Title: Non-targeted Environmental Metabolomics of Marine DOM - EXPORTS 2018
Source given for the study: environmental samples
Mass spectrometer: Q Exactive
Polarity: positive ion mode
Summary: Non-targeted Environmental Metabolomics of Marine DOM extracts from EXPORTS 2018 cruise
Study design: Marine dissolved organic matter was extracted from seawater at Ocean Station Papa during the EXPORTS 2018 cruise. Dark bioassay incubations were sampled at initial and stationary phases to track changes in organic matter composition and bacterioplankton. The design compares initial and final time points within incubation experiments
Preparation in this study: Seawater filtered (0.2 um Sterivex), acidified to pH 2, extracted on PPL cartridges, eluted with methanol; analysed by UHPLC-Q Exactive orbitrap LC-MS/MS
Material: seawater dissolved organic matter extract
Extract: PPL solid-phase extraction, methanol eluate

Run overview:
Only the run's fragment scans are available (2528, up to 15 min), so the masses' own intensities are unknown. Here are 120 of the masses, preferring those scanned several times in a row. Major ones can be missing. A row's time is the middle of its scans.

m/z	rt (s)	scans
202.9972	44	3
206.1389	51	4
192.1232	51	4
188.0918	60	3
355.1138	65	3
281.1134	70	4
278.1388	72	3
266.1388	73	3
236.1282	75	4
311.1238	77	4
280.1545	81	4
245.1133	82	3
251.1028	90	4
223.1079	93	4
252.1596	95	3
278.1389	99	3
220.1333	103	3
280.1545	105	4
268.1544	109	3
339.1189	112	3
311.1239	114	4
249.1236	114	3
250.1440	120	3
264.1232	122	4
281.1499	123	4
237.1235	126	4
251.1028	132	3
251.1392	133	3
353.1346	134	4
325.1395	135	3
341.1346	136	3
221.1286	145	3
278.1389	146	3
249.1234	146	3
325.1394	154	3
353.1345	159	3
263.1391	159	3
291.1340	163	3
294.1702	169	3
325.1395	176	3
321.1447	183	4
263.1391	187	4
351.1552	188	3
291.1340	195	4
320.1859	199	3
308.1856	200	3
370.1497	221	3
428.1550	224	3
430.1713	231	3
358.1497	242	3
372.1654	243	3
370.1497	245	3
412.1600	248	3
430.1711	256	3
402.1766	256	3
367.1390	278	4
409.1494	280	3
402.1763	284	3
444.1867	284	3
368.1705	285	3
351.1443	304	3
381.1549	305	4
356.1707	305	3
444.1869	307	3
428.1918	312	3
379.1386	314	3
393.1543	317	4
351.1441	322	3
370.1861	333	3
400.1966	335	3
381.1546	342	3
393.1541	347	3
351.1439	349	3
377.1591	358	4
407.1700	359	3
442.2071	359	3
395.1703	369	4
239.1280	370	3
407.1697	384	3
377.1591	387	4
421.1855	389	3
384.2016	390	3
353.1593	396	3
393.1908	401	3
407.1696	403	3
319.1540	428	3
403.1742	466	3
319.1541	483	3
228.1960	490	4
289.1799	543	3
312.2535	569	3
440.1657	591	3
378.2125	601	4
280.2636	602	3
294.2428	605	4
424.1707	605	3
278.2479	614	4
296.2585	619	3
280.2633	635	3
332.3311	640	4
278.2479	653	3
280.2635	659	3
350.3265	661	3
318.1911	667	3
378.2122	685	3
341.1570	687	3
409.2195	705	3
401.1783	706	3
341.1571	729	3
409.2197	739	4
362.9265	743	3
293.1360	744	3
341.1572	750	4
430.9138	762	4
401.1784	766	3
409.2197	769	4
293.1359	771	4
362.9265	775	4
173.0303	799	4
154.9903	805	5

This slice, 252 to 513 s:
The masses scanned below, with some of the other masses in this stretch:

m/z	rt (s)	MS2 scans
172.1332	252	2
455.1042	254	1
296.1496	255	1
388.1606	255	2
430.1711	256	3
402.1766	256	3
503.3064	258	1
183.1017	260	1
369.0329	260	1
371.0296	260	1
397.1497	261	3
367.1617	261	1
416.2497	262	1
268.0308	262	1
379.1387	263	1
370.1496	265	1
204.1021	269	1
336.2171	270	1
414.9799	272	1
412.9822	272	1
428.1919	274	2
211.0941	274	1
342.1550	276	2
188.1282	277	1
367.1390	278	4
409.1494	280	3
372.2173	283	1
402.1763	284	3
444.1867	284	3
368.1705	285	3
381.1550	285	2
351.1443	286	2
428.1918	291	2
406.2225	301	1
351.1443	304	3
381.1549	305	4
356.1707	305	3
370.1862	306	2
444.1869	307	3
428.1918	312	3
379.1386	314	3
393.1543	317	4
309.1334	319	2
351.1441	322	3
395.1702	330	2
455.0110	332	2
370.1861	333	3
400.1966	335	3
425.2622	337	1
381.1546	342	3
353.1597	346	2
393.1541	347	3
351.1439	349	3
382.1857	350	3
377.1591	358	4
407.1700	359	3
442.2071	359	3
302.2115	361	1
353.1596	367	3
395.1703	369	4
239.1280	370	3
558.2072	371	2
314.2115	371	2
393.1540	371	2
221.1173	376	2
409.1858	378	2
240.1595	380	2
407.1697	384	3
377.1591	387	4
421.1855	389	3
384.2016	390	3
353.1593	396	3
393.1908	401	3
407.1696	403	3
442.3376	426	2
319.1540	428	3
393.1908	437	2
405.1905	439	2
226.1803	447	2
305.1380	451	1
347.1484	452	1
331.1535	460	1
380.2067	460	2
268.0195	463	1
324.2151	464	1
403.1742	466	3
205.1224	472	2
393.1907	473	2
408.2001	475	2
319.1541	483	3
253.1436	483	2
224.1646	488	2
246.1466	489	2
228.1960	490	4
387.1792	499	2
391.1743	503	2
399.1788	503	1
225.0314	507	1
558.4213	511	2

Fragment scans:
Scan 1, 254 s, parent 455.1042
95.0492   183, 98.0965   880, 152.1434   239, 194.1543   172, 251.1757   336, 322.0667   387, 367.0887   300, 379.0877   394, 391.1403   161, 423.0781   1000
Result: Neutral losses: CH4O to 423.0781. Small ions: 152.1434 C10H18N+, 98.0965 C6H12N+, 95.0492 C6H7O+. Tentative formulas, best first: C20H24ClN2O6S+ 0.16.

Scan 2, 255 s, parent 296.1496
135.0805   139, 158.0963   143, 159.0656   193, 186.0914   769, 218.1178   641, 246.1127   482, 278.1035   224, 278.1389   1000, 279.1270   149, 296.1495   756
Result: Likely formula C15H21NO5 ([M+H]+, ion C15H22NO5+). Class: Carboxylic acids and derivatives.

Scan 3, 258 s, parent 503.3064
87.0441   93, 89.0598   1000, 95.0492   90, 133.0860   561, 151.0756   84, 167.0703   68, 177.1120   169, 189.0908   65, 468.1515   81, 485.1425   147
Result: Likely undecaethylene glycol, OCCOCCOCCOCCOCCOCCOCCOCCOCCOCCOCCO (C22H46O12, [M+H]+).
Chance of each structure for C22H46O12 [M+H]+:
undecaethylene glycol, OCCOCCOCCOCCOCCOCCOCCOCCOCCOCCOCCO (0.75)
not listed (0.25)

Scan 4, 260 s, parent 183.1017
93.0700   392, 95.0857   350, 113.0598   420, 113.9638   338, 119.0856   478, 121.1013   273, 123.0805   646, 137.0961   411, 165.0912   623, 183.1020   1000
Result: Composition C10H15O3+; not identified further.

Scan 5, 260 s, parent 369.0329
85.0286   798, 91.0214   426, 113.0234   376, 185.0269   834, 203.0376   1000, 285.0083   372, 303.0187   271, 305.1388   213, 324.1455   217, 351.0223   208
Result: Neutral losses: H2O to 351.0223. Small ions: 113.0234 C5H5O3+, 85.0286 C4H5O2+.

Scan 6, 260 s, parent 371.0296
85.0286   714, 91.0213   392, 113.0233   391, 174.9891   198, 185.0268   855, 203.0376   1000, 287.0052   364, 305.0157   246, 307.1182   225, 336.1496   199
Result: Small ions: 113.0233 C5H5O3+, 85.0286 C4H5O2+. Tentative formulas, best first: C12H11N4O8S+ 0.19.

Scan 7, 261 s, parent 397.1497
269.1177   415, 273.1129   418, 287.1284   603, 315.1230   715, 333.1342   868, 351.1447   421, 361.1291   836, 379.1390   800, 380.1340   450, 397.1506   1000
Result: Composition C19H25O9+; not identified further.

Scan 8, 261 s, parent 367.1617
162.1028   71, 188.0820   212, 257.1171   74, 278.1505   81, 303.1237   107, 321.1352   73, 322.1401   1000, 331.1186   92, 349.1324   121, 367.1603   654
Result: Neutral losses: CH3NO to 322.1401. Tentative composition C16H23N4O6+. A better scan would help confirm this.

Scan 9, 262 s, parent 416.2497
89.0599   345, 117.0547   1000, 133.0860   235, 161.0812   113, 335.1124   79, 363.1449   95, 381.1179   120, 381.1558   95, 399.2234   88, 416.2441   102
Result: Tentatively COC(=O)COCCOCCOCCOCCOCCOCCOCCO or a related isomer (C17H34O10, [M+NH4]+).
Chance of each structure for C17H34O10 [M+NH4]+:
COC(=O)COCCOCCOCCOCCOCCOCCOCCO (0.38)
not listed (0.62)

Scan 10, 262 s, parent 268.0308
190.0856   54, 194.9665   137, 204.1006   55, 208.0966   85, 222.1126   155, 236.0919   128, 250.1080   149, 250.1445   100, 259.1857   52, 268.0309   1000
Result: Unknown.

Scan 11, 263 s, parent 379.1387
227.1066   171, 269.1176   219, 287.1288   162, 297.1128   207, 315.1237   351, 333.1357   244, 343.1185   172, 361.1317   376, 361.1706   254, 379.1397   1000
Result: Neutral losses: 2 H2O to 343.1185, CH2O2 + H2O to 315.1237. Composition C19H23O8+; not identified further.

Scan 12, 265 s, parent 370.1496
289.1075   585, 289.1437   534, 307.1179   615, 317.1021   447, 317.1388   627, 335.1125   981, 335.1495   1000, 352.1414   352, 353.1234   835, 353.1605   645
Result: Neutral losses: NH3 to 353.1234, H2O + NH3 to 335.1125. Likely formula C17H20O8 ([M+NH4]+, ion C17H24NO8+).

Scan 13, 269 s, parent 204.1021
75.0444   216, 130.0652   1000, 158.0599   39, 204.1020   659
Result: Composition C12H14NO2+; not identified further.

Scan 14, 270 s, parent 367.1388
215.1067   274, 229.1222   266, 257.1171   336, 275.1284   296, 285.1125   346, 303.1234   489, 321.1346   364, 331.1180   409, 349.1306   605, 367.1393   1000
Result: Neutral losses: 2 H2O to 331.1180, CH2O2 + H2O to 303.1234. Likely formula C18H22O8 ([M+H]+, ion C18H23O8+).

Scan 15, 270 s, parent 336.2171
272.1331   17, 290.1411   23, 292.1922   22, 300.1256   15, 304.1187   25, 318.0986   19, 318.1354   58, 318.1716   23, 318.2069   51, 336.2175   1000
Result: Neutral losses: H2O to 318.2069. Tentative composition C19H30NO4+.

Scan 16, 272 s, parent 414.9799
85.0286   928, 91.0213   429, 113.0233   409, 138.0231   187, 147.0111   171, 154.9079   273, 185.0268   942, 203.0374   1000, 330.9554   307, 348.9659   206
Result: Small ions: 113.0233 C5H5O3+, 85.0286 C4H5O2+.

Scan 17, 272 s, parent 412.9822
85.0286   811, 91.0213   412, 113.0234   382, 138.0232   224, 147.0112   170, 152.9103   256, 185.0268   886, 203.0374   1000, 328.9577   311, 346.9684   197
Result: Likely metal adduct ion.

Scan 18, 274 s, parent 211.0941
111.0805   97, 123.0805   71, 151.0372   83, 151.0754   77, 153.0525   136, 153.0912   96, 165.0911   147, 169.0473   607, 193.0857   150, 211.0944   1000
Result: Likely formula C9H16O4 ([M+Na]+, ion C9H16NaO4+).

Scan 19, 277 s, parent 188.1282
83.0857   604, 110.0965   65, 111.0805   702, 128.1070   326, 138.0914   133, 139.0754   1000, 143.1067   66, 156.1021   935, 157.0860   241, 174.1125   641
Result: Likely formula C9H17NO3 ([M+H]+, ion C9H18NO3+).
Chance of each structure for C9H17NO3 [M+H]+:
methyl 8-amino-8-oxooctanoate, COC(=O)CCCCCCC(N)=O (0.35)
9-amino-9-oxononanoic acid, NC(=O)CCCCCCCC(=O)O (0.04)
not listed (0.61)

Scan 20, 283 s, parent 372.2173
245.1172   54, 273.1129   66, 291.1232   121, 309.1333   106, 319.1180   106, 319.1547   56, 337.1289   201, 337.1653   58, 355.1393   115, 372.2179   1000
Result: No confident match or formula.

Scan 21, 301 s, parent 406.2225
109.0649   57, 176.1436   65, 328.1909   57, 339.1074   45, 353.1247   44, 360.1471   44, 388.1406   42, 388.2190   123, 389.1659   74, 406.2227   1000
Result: Tentative composition C22H32NO6+.

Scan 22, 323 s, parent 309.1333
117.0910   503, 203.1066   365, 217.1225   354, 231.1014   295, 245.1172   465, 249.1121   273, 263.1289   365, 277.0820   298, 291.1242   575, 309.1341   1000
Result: Neutral losses: CH2O2 to 263.1289, C2H4O2 to 249.1121, CH2O2 + H2O to 245.1172. Likely formula C16H20O6 ([M+H]+, ion C16H21O6+).

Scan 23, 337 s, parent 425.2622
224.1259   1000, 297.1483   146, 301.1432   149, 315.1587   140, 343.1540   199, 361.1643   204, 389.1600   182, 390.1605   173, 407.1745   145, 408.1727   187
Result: Composition C20H38N2NaO6+; not identified further. This ion alone may not settle the call.

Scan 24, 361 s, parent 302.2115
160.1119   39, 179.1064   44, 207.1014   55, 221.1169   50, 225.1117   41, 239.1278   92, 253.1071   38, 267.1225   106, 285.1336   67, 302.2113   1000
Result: Small ions: 160.1119 C11H14N+.

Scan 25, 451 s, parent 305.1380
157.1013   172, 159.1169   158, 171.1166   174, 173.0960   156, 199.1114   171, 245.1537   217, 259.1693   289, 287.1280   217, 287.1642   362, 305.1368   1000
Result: Neutral losses: H2O to 287.1280, C5H8O4 to 173.0960. Composition C17H21O5+; not identified further.

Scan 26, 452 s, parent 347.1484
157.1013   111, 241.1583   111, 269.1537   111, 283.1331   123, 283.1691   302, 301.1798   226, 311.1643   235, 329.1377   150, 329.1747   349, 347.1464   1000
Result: Neutral losses: H2O to 329.1377, CH2O2 + H2O to 283.1331. Small ions: 157.1013 C12H13+.

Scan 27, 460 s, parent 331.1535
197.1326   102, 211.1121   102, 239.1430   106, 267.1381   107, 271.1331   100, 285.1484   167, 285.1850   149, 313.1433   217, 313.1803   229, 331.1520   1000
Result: Neutral losses: H2O to 313.1433, CH2O2 to 285.1484, C2H4O2 to 271.1331, CH2O2 + H2O to 267.1381.

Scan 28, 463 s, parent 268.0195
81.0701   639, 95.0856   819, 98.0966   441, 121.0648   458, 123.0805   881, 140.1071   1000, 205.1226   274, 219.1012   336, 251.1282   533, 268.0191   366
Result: Unassigned.

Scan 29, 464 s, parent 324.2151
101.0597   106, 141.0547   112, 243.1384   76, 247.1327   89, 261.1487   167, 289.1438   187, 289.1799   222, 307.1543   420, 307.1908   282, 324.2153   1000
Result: Tentative composition C16H31NNaO4+. This ion alone may not settle the call.

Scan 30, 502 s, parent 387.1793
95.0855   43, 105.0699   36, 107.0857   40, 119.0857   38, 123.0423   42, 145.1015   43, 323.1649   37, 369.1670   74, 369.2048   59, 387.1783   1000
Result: Tentative composition C20H28NaO6+. A better scan would help confirm this.

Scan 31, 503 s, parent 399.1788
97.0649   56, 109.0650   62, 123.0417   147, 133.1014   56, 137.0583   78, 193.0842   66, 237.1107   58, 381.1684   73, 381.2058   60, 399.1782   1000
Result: Neutral losses: H2O to 381.1684. Small ions: 133.1014 C10H13+, 109.0650 C7H9O+, 97.0649 C6H9O+.

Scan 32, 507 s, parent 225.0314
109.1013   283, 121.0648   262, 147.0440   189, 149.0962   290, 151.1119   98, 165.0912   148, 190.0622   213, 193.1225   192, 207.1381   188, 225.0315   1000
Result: Small ions: 121.0648 C8H9O+.

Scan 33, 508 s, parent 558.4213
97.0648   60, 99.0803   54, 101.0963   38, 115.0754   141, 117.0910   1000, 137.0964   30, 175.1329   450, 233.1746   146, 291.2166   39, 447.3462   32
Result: Tentatively PPG (9), CC(O)COC(C)COC(C)COC(C)COC(C)COC(C)COC(C)COC(C)COC(C)CO (C27H56O10, [M+NH4]+).
Chance of each structure for C27H56O10 [M+NH4]+:
PPG (9), CC(O)COC(C)COC(C)COC(C)COC(C)COC(C)COC(C)COC(C)COC(C)CO (0.66)
not listed (0.34)

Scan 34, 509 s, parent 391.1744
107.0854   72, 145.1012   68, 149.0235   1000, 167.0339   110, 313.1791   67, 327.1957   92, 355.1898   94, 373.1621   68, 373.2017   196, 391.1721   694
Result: Small ions: 145.1012 C11H13+, 107.0854 C8H11+. Tentative formulas, best first: C21H27O7+ 0.84. The first would be C21H26O7 as [M+H]+.

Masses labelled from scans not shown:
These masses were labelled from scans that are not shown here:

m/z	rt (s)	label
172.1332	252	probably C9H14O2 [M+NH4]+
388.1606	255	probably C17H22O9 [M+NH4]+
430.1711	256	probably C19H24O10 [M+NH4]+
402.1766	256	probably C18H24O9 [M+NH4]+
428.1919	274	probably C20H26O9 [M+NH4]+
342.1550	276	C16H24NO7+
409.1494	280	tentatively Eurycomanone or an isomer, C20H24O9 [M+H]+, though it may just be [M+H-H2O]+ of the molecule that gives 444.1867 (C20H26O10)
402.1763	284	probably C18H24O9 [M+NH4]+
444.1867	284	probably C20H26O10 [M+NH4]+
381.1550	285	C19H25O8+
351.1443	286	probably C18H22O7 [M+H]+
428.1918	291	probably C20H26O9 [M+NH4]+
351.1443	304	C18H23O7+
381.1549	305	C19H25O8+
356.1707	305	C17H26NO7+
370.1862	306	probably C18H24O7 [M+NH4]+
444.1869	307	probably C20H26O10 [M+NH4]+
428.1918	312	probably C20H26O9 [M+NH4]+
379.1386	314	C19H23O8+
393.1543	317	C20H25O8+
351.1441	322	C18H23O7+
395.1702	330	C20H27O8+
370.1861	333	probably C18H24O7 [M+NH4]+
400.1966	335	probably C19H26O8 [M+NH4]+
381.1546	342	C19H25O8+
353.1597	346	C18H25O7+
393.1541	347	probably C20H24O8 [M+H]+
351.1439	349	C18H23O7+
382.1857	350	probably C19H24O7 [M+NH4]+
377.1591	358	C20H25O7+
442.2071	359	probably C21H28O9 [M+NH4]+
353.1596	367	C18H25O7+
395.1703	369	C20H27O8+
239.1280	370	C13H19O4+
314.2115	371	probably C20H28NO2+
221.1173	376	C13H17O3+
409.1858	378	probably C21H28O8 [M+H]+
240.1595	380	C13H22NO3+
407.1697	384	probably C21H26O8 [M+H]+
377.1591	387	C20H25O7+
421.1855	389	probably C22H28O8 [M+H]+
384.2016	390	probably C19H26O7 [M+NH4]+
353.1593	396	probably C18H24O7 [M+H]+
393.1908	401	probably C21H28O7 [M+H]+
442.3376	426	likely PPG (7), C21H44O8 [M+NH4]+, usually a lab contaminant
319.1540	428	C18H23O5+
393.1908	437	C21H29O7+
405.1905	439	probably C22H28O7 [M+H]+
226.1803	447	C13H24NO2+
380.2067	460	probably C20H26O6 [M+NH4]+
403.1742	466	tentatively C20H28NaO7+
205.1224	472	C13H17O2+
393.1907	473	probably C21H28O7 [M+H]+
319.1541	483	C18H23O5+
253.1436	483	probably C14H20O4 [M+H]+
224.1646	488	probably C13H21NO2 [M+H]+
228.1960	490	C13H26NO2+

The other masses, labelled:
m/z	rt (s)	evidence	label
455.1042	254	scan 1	unknown
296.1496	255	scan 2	probably C15H21NO5 [M+H]+
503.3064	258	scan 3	likely undecaethylene glycol, C22H46O12 [M+H]+, usually a lab contaminant
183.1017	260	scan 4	C10H15O3+
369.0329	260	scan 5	unknown
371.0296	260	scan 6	unknown
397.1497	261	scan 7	C19H25O9+
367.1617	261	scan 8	tentatively C16H23N4O6+
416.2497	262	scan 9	tentatively COC(=O)COCCOCCOCCOCCOCCOCCOCCO or an isomer, C17H34O10 [M+NH4]+, usually a lab contaminant
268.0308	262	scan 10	unknown
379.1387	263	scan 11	C19H23O8+
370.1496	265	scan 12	probably C17H20O8 [M+NH4]+
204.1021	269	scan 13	C12H14NO2+
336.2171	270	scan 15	tentatively C19H30NO4+
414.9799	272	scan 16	unknown
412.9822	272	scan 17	probably a metal adduct ion
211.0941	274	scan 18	probably C9H16O4 [M+Na]+
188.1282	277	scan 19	probably C9H17NO3 [M+H]+
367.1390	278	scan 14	probably C18H22O8 [M+H]+
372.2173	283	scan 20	unknown
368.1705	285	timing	probably [M+NH4]+ of the molecule that gives 351.1443 (C18H22O7)
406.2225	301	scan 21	tentatively C22H32NO6+
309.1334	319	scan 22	probably C16H20O6 [M+H]+
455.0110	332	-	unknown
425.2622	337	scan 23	probably C20H38N2NaO6+
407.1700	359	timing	probably [M+H-H2O]+ of the molecule that gives 442.2071 (C21H28O9)
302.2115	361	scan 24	unknown
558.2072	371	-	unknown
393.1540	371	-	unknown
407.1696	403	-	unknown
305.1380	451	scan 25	C17H21O5+
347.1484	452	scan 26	unknown
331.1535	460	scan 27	unknown
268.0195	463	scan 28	unknown
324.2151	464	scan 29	tentatively C16H31NNaO4+
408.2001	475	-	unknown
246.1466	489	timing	probably [M+Na]+ of the molecule that gives 224.1646 (C13H21NO2)
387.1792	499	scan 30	tentatively C20H28NaO6+
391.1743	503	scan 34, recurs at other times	unknown (perhaps background, or a peak's tail)
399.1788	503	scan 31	unknown
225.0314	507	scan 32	unknown
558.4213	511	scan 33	tentatively PPG (9), C27H56O10 [M+NH4]+, usually a lab contaminant

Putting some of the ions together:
- At 286 s, 2 masses probably come from one molecule, C18H22O7: 351.1443 [M+H]+ and 368.1705 [M+NH4]+.
- At 359 s, 2 masses probably come from one molecule, C21H28O9: 442.2071 [M+NH4]+ and 407.1700 [M+H-H2O]+.
- At 488 s, 2 masses probably come from one molecule, C13H21NO2: 224.1646 [M+H]+ and 246.1466 [M+Na]+.